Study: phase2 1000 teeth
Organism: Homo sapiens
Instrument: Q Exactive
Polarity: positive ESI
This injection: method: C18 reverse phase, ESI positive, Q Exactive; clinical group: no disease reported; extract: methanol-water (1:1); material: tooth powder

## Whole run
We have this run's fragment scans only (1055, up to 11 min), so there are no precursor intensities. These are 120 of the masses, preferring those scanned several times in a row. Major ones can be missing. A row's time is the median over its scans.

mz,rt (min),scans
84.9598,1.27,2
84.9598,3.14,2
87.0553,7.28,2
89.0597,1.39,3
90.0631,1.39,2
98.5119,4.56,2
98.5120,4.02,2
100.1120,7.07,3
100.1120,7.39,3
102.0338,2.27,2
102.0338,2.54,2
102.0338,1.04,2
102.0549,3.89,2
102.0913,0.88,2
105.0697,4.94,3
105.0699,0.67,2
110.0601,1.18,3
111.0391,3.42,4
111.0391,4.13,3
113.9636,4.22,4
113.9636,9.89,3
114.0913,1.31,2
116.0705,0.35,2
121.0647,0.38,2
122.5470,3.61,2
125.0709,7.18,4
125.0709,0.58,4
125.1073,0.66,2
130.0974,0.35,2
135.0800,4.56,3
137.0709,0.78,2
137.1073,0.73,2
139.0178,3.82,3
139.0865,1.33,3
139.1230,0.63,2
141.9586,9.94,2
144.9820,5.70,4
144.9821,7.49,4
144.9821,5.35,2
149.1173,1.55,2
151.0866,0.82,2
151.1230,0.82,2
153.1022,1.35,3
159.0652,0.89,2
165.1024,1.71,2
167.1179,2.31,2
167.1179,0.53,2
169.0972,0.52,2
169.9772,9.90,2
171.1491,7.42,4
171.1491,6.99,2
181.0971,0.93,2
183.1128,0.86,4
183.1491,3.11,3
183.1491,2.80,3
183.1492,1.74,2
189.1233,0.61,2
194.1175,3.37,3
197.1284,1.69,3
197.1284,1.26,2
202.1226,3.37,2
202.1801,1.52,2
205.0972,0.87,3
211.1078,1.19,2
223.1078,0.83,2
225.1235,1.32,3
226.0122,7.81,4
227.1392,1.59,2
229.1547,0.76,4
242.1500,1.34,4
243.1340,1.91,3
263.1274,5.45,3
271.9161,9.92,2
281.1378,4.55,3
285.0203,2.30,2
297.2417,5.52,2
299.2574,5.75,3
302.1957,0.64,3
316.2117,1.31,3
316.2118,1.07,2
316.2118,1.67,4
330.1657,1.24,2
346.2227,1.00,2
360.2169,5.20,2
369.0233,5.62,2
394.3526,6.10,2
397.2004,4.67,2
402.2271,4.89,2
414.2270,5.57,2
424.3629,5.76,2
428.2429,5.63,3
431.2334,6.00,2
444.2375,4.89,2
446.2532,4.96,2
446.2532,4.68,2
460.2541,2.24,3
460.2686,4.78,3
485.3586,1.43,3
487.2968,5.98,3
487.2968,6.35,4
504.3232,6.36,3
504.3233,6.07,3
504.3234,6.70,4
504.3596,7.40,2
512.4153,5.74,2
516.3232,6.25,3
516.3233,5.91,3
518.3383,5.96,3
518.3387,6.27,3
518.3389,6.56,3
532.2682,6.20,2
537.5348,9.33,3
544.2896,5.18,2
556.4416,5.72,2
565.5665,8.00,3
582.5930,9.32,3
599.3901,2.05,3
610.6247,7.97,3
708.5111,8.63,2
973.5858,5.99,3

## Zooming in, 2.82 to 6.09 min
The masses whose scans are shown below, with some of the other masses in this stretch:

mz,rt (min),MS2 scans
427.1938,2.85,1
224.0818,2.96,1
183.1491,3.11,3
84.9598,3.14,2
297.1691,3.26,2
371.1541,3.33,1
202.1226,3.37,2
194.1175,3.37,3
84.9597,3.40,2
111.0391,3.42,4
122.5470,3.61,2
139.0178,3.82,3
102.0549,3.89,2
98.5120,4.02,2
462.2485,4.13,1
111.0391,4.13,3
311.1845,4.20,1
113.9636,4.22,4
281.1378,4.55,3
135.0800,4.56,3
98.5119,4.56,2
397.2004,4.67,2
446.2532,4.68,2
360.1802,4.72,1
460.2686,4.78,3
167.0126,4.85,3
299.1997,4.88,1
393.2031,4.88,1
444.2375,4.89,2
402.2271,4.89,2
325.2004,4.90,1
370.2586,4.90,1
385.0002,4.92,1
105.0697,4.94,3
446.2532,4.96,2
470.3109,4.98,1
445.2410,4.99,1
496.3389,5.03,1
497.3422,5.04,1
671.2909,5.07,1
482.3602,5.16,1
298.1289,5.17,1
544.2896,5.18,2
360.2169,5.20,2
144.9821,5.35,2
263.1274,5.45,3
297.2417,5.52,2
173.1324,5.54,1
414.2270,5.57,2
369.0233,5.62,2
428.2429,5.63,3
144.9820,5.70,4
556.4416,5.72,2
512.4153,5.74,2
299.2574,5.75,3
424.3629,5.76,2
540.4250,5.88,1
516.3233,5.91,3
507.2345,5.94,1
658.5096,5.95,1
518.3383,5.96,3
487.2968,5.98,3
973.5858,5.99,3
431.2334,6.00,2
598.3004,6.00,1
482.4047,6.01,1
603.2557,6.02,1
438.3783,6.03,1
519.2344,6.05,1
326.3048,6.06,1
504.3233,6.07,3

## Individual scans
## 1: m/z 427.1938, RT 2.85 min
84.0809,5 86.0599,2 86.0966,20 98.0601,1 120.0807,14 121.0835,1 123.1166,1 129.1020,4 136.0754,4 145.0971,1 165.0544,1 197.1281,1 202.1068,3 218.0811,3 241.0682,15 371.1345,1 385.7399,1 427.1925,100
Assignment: By mass alone: 145.0971 C6H13N2O2+, 123.1166 C9H15+, 120.0807 C8H10N+, 98.0601 C5H8NO+, 86.0966 C5H12N+, 86.0599 C4H8NO+, 84.0809 C5H10N+. Commonly read as 120.0807 (phenylalanine immonium), 86.0966 (leucine or isoleucine immonium), 84.0809 (lysine or pipecolate immonium), though other structures fit. Formula candidates: C17H27N6O7+, score 0.16. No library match.

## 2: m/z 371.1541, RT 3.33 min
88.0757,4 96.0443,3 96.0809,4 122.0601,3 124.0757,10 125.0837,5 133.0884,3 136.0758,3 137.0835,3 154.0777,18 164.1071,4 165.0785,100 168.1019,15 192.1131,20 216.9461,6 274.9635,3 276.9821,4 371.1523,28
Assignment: Tentative composition C19H23N4O2S+. This scan alone may not settle the call.
Annotated peaks:
371.1523 = precursor
192.1131 = C10H14N3O+
168.1019 = C9H14NO2+
165.0785 = C9H11NO2+•
164.1071 = C10H14NO+
154.0777 = C12H10+•
124.0757 = C7H10NO+
88.0757 = C4H10NO+

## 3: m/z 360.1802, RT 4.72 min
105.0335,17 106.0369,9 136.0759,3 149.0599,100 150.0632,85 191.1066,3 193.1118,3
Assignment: Tentative composition C20H26NO5+.
Annotated peaks:
149.0599 = C9H9O2+
105.0335 = C7H5O+

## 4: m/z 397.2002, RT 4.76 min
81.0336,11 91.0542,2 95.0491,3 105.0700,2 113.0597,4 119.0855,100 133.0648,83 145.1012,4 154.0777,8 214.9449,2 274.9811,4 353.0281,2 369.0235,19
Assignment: Tentative composition C24H29O5+. This scan alone may not settle the call.
Candidates for C24H30O6 [M+H-H2O]+, with the chance of each:
Dimethyldibenzylidene sorbitol, Cc1ccc(C2OC3COC(c4ccc(C)c(C)c4)OC3C(C(O)CO)O2)cc1C, p=0.17
Cc1ccc(C)c(C2OC3COC(c4cc(C)ccc4C)OC3C(C(O)CO)O2)c1, p=0.06
none of these, p=0.77
Annotated peaks:
145.1012 = C11H13+
133.0648 = C9H9O+
119.0855 = C9H11+
113.0597 = C6H9O2+
81.0336 = C5H5O+

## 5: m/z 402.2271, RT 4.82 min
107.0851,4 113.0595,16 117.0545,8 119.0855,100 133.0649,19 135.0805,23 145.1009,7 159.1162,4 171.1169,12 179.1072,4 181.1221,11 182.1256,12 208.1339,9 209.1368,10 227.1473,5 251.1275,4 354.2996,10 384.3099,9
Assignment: Likely formula C23H28O5 ([M+NH4]+, ion C23H32NO5+).
Annotated peaks:
251.1275 = C14H19O4+
208.1339 = C12H18NO2+
181.1221 = C11H17O2+
179.1072 = C11H15O2+
171.1169 = C13H15+
145.1009 = C11H13+
135.0805 = C9H11O+
133.0649 = C9H9O+
119.0855 = C9H11+
117.0545 = C5H9O3+
113.0595 = C6H9O2+

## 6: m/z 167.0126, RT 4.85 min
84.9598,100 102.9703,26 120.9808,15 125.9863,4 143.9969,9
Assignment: Reads as inorganic or metal-containing ion.

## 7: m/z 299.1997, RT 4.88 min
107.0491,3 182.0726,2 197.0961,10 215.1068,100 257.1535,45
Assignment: Likely formula C20H26O2 ([M+H]+, ion C20H27O2+).
Candidates for C20H26O2 [M+H]+, with the chance of each:
Cc1cc(O)c(C(C)C)cc1-c1cc(C(C)C)c(O)cc1C, p=0.27
Cc1cc(O)c(-c2c(O)cc(C)cc2C(C)C)c(C(C)C)c1, p=0.06
Cc1cc(-c2cc(C)cc(C(C)C)c2O)c(O)c(C(C)C)c1, p=0.06
Cc1cc(-c2cc(C)c(O)cc2C(C)C)c(C(C)C)cc1O, p=0.05
Cc1cc(-c2cc(C)c(O)c(C(C)C)c2)cc(C(C)C)c1O, p=0.04
none of these, p=0.52
Annotated peaks:
257.1535 = C17H21O2+
215.1068 = C14H15O2+
197.0961 = C14H13O+

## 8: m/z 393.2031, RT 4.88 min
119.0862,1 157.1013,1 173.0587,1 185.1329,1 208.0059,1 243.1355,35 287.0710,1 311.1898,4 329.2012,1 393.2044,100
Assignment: Likely formula C21H24N6O2 ([M+H]+, ion C21H25N6O2+). This scan alone may not settle the call.
Annotated peaks:
393.2044 = precursor
243.1355 = C12H15N6+
157.1013 = C12H13+

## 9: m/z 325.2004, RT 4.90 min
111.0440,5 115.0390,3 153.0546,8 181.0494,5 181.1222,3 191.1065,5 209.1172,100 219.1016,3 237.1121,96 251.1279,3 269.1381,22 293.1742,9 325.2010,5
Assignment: Likely formula C18H28O5 ([M+H]+, ion C18H29O5+).
Annotated peaks:
325.2010 = precursor
293.1742 = C17H25O4+
269.1381 = C14H21O5+
237.1121 = C13H17O4+
209.1172 = C12H17O3+
191.1065 = C12H15O2+
181.0494 = C9H9O4+
153.0546 = C8H9O3+
111.0440 = C6H7O2+

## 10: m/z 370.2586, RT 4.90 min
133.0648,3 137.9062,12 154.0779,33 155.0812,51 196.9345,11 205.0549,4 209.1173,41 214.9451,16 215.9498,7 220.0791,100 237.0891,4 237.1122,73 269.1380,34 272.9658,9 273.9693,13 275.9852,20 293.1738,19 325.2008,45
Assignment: Composition C20H36NO5+; not identified further. This scan alone may not settle the call.

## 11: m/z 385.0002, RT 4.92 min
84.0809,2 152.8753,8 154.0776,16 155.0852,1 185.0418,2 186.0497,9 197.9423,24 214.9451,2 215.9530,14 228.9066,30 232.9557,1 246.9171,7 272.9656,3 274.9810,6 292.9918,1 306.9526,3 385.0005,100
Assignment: Reads as inorganic or metal-containing ion.

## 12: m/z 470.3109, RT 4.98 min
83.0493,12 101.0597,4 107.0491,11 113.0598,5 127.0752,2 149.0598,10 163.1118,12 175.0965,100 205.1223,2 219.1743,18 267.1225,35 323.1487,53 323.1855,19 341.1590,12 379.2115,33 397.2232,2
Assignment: Likely formula C25H40O7 ([M+NH4]+, ion C25H44NO7+).
Candidates for C25H40O7 [M+NH4]+, with the chance of each:
CCC(=O)OCC(CO)(CO)COC(=O)CCc1cc(C(C)(C)C)c(O)c(C(C)(C)C)c1 (in silico), p=0.20
none of these, p=0.80
Annotated peaks:
341.1590 = C17H25O7+
323.1855 = C18H27O5+
267.1225 = C14H19O5+
219.1743 = C15H23O+
175.0965 = C8H15O4+
163.1118 = C11H15O+
149.0598 = C9H9O2+
113.0598 = C6H9O2+
107.0491 = C7H7O+
83.0493 = C5H7O+

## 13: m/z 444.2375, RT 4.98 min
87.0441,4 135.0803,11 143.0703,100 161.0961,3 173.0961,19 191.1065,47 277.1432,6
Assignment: Likely C=C(C)C(=O)OCC(O)COc1ccc(C(C)(C)c2ccc(OCC3CO3)cc2)cc1 (C25H30O6, [M+NH4]+). Likely class: Benzene and substituted derivatives.
Candidates for C25H30O6 [M+NH4]+, with the chance of each:
C=C(C)C(=O)OCC(O)COc1ccc(C(C)(C)c2ccc(OCC3CO3)cc2)cc1, p=0.73
none of these, p=0.27
Annotated peaks:
277.1432 = C16H21O4+ (piece *C(C)(C)c1ccc(OCC(O)COC(=O)C(=C)C)cc1)
191.1065 = C12H15O2+ (piece *C(C)(C)c1ccc(OCC2CO2)cc1)
173.0961 = C12H13O+
143.0703 = C7H11O3+ (piece *CC(O)COC(=O)C(=C)C)
135.0803 = C9H11O+
87.0441 = C4H7O2+ (piece *OC(=O)C(=C)C)

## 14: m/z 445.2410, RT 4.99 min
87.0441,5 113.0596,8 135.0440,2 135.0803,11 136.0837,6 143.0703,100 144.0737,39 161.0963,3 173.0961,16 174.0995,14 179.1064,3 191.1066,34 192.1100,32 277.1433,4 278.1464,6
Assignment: Likely formula C25H30O6 ([M+NH4]+, ion C25H34NO6+). Likely class: Benzene and substituted derivatives. What was isolated is the M+1 isotope of that ion.

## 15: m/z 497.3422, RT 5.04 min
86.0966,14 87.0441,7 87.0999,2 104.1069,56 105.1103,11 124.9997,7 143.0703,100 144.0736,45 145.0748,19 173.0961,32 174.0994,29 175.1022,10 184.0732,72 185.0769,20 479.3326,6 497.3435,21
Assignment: Composition C24H51NO7P+; not identified further. Likely class: Glycerophospholipids. What was isolated is the M+1 isotope of that ion.

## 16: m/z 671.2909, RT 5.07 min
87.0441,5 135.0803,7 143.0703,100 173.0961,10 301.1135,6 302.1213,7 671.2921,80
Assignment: Formula candidates: C32H47O15+, score 0.85. The first would be C32H46O15 as [M+H]+. If C32H47O15+: peaks explained: 301.1135 C10H21O10+, 173.0961 C12H13O+, 143.0703 C7H11O3+, 135.0803 C9H11O+, 87.0441 C4H7O2+. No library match.

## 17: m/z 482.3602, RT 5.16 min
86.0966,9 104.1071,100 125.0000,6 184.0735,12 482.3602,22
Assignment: Likely the lipid LPC O-16:0 (C24H52NO6P, [M+H]+).
Annotated peaks:
482.3602 = precursor
184.0735 = C5H15NO4P+
125.0000 = C2H6O4P+
104.1071 = C5H14NO+
86.0966 = C5H12N+

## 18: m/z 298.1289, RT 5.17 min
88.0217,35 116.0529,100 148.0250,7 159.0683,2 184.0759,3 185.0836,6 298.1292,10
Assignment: Tentative composition C15H24NOS2+.
Annotated peaks:
298.1292 = precursor
148.0250 = C5H10NS2+
116.0529 = C5H10NS+
88.0217 = C3H6NS+

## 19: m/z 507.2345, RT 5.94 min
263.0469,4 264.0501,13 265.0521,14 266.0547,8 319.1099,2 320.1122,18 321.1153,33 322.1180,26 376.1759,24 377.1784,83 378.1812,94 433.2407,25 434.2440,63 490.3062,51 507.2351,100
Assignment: Tentative composition C28H36NaO7+. Another ion of the same compound would help confirm this.

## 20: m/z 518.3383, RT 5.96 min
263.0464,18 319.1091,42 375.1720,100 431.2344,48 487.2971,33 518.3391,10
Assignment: Precursor loses CH5N to 487.2971. Formula candidates: C30H49NO4P+, score 0.31. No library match.

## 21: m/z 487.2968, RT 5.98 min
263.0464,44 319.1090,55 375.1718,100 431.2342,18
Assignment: [M+H]+ of C29H43O4P; best candidate, uncertain: CC(C)(C)c1cc2c(c(C(C)(C)C)c1)OP(=O)(O)Oc1c(cc(C(C)(C)C)cc1C(C)(C)C)C2. Likely class: Organic phosphoric acids and derivatives.
Candidates for C29H43O4P [M+H]+, with the chance of each:
CC(C)(C)c1cc2c(c(C(C)(C)C)c1)OP(=O)(O)Oc1c(cc(C(C)(C)C)cc1C(C)(C)C)C2, p=0.54
CC(C)(C)c1ccc2c(C(C)(C)C)c1Cc1c(C(C)(C)C)ccc(c1C(C)(C)C)OP(=O)(O)O2, p=0.04
COP1(=O)Oc2c(cc(C(C)(C)C)cc2C(C)(C)C)-c2cc(C(C)(C)C)cc(C(C)(C)C)c2O1, p=0.04
CC(C)(C)c1cc2c(c(C(C)(C)C)c1)Cc1c(cc(C(C)(C)C)cc1C(C)(C)C)OP(=O)(O)O2, p=0.04
none of these, p=0.34
Annotated peaks:
431.2342 = C25H36O4P+
375.1718 = C21H28O4P+
319.1090 = C17H20O4P+
263.0464 = C13H12O4P+

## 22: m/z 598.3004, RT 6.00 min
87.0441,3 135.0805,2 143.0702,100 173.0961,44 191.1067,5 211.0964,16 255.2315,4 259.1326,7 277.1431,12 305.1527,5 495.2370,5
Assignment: [M+NH4]+ of C33H40O9; best candidate, uncertain: C=C(C)C(=O)OCC(O)COc1ccc(C(C)(C)c2ccc(OCC(COC(=O)C(=C)C)OC(=O)C(=C)C)cc2)cc1.
Candidates for C33H40O9 [M+NH4]+, with the chance of each:
C=C(C)C(=O)OCC(O)COc1ccc(C(C)(C)c2ccc(OCC(COC(=O)C(=C)C)OC(=O)C(=C)C)cc2)cc1, p=0.70
C=C(C)OC(=O)CC(O)COc1ccc(C(C)(C)c2ccc(OCC(COC(=O)C(=C)C)OC(=O)C(=C)C)cc2)cc1, p=0.05
none of these, p=0.25
Annotated peaks:
495.2370 = C29H35O7+
305.1527 = C21H21O2+
277.1431 = C16H21O4+
259.1326 = C16H19O3+
211.0964 = C11H15O4+
191.1067 = C12H15O2+
173.0961 = C12H13O+
143.0702 = C7H11O3+

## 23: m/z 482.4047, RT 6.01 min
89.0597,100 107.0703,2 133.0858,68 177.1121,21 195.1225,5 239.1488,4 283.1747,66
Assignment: Likely formula C25H52O7 ([M+NH4]+, ion C25H56NO7+). Likely class: Organooxygen compounds.
Candidates for C25H52O7 [M+NH4]+, with the chance of each:
CCCCCCCCCCCCCOCCOCCOCCOCCOCCOCCO, p=0.27
CCCCCCCCCCCC(C)OCCOCCOCCOCCOCCOCCO (in silico), p=0.08
none of these, p=0.65
Annotated peaks:
283.1747 = C12H27O7+
239.1488 = C10H23O6+
195.1225 = C8H19O5+

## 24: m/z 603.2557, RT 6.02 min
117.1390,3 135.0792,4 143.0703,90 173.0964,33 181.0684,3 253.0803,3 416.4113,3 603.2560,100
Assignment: Elutes with scan 22, and the two masses fit one molecule, C33H40O9, as [M+NH4]+ there and [M+Na]+ here. [M+Na]+ of C33H40O9; best candidate, uncertain: C=C(C)C(=O)OCC(O)COc1ccc(C(C)(C)c2ccc(OCC(COC(=O)C(=C)C)OC(=O)C(=C)C)cc2)cc1. This scan alone may not settle the call.
Candidates for C33H40O9 [M+Na]+, with the chance of each:
C=C(C)C(=O)OCC(O)COc1ccc(C(C)(C)c2ccc(OCC(COC(=O)C(=C)C)OC(=O)C(=C)C)cc2)cc1, p=0.66
none of these, p=0.34
Annotated peaks:
603.2560 = precursor
173.0964 = C12H13O+
143.0703 = C7H11O3+

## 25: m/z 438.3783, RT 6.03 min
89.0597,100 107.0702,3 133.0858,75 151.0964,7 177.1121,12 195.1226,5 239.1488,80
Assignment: Likely formula C23H48O6 ([M+NH4]+, ion C23H52NO6+). Likely class: Organooxygen compounds.
Candidates for C23H48O6 [M+NH4]+, with the chance of each:
2-[2-[2-[2-(2-tridecoxyethoxy)ethoxy]ethoxy]ethoxy]ethanol, CCCCCCCCCCCCCOCCOCCOCCOCCOCCO, p=0.20
CCCCCCCCCCCC(C)OCCOCCOCCOCCOCCO (in silico), p=0.11
none of these, p=0.69
Annotated peaks:
239.1488 = C10H23O6+
195.1226 = C8H19O5+
151.0964 = C6H15O4+

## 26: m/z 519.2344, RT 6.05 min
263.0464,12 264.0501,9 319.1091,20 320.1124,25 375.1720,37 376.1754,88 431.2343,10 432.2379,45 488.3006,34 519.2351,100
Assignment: Composition C29H36NaO7+; not identified further. Another ion of the same compound would help confirm this. Much of the strong signal is not assigned to this ion.

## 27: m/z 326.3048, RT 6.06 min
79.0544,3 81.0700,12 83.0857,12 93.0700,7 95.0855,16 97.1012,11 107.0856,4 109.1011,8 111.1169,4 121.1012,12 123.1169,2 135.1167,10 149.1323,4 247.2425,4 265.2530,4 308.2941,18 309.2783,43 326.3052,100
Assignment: Tentatively the lipid NAE 18:1 (C20H39NO2, [M+H]+).
Annotated peaks:
326.3052 = precursor
309.2783 = C20H37O2+
308.2941 = C20H38NO+
265.2530 = C18H33O+
247.2425 = C18H31+
149.1323 = C11H17+
135.1167 = C10H15+
123.1169 = C9H15+
121.1012 = C9H13+
111.1169 = C8H15+
109.1011 = C8H13+
107.0856 = C8H11+
97.1012 = C7H13+
95.0855 = C7H11+
93.0700 = C7H9+
83.0857 = C6H11+
81.0700 = C6H9+
79.0544 = C6H7+

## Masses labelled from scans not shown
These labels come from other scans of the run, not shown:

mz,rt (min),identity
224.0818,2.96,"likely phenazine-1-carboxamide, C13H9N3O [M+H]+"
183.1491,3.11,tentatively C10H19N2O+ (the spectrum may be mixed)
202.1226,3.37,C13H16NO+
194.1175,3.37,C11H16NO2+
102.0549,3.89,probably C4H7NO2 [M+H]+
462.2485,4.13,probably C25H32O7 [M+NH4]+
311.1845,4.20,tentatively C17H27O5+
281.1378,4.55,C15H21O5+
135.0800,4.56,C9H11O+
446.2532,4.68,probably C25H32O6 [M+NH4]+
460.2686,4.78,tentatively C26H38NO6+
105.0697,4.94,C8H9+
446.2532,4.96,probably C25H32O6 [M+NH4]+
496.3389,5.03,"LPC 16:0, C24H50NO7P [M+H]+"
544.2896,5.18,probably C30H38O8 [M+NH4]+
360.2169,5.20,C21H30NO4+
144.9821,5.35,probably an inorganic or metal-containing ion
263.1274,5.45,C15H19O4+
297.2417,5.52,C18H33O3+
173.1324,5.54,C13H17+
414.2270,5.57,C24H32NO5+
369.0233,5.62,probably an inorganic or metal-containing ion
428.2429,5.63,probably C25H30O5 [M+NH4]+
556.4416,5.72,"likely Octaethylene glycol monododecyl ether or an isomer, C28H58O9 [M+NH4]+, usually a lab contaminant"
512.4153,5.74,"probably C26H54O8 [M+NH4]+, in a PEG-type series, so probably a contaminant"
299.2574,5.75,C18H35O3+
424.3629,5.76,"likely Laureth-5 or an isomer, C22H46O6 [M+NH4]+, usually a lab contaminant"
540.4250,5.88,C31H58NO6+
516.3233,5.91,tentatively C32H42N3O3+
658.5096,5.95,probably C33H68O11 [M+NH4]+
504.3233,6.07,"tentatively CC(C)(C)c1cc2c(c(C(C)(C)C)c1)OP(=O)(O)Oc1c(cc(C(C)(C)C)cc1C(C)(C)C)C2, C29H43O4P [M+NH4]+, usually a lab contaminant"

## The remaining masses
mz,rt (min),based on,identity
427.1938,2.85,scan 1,unknown
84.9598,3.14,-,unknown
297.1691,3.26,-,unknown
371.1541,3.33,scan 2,tentatively C19H23N4O2S+
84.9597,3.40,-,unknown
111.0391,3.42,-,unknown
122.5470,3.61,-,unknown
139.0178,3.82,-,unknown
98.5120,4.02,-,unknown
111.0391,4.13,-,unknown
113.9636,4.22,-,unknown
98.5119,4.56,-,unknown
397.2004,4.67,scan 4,tentatively C24H29O5+
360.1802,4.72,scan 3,tentatively C20H26NO5+
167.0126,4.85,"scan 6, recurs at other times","probably an inorganic or metal-containing ion (perhaps background, or a peak's tail)"
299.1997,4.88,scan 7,probably C20H26O2 [M+H]+
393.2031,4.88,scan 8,probably C21H24N6O2 [M+H]+
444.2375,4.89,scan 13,"likely C=C(C)C(=O)OCC(O)COc1ccc(C(C)(C)c2ccc(OCC3CO3)cc2)cc1, C25H30O6 [M+NH4]+"
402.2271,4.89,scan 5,probably C23H28O5 [M+NH4]+
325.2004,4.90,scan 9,probably C18H28O5 [M+H]+
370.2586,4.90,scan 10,probably C20H36NO5+
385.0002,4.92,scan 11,probably an inorganic or metal-containing ion
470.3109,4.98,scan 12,probably C25H40O7 [M+NH4]+
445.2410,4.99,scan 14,perhaps an isotope peak of C25H34NO6+
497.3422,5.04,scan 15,perhaps an isotope peak of C24H51NO7P+
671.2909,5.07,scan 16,unknown
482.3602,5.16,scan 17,"likely LPC O-16:0, C24H52NO6P [M+H]+"
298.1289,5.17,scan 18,tentatively C15H24NOS2+
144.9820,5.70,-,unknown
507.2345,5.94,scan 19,tentatively C28H36NaO7+
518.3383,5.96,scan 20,unknown
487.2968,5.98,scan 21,"tentatively CC(C)(C)c1cc2c(c(C(C)(C)C)c1)OP(=O)(O)Oc1c(cc(C(C)(C)C)cc1C(C)(C)C)C2, C29H43O4P [M+H]+, usually a lab contaminant"
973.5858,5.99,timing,"probably [2M+H]+ of the molecule that gives 487.2968 (C29H43O4P), usually a lab contaminant"
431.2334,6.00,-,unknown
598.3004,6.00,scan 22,"tentatively C=C(C)C(=O)OCC(O)COc1ccc(C(C)(C)c2ccc(OCC(COC(=O)C(=C)C)OC(=O)C(=C)C)cc2)cc1, C33H40O9 [M+NH4]+"
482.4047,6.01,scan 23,"probably C25H52O7 [M+NH4]+, in a PEG-type series, so probably a contaminant"
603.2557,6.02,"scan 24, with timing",probably [M+Na]+ of the molecule that gives 598.3004 (C33H40O9)
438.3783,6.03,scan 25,"probably C23H48O6 [M+NH4]+, in a PEG-type series, so probably a contaminant"
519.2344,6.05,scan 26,probably C29H36NaO7+ (the spectrum may be mixed)
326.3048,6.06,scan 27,"tentatively NAE 18:1, C20H39NO2 [M+H]+"

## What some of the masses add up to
- At 5.98 min, 2 masses probably come from one molecule, tentatively CC(C)(C)c1cc2c(c(C(C)(C)C)c1)OP(=O)(O)Oc1c(cc(C(C)(C)C)cc1C(C)(C)C)C2 (C29H43O4P), usually a lab contaminant: 487.2968 [M+H]+ and 973.5858 [2M+H]+.
- At 6.00 min, 2 masses probably come from one molecule, tentatively C=C(C)C(=O)OCC(O)COc1ccc(C(C)(C)c2ccc(OCC(COC(=O)C(=C)C)OC(=O)C(=C)C)cc2)cc1 (C33H40O9): 598.3004 [M+NH4]+ and 603.2557 [M+Na]+.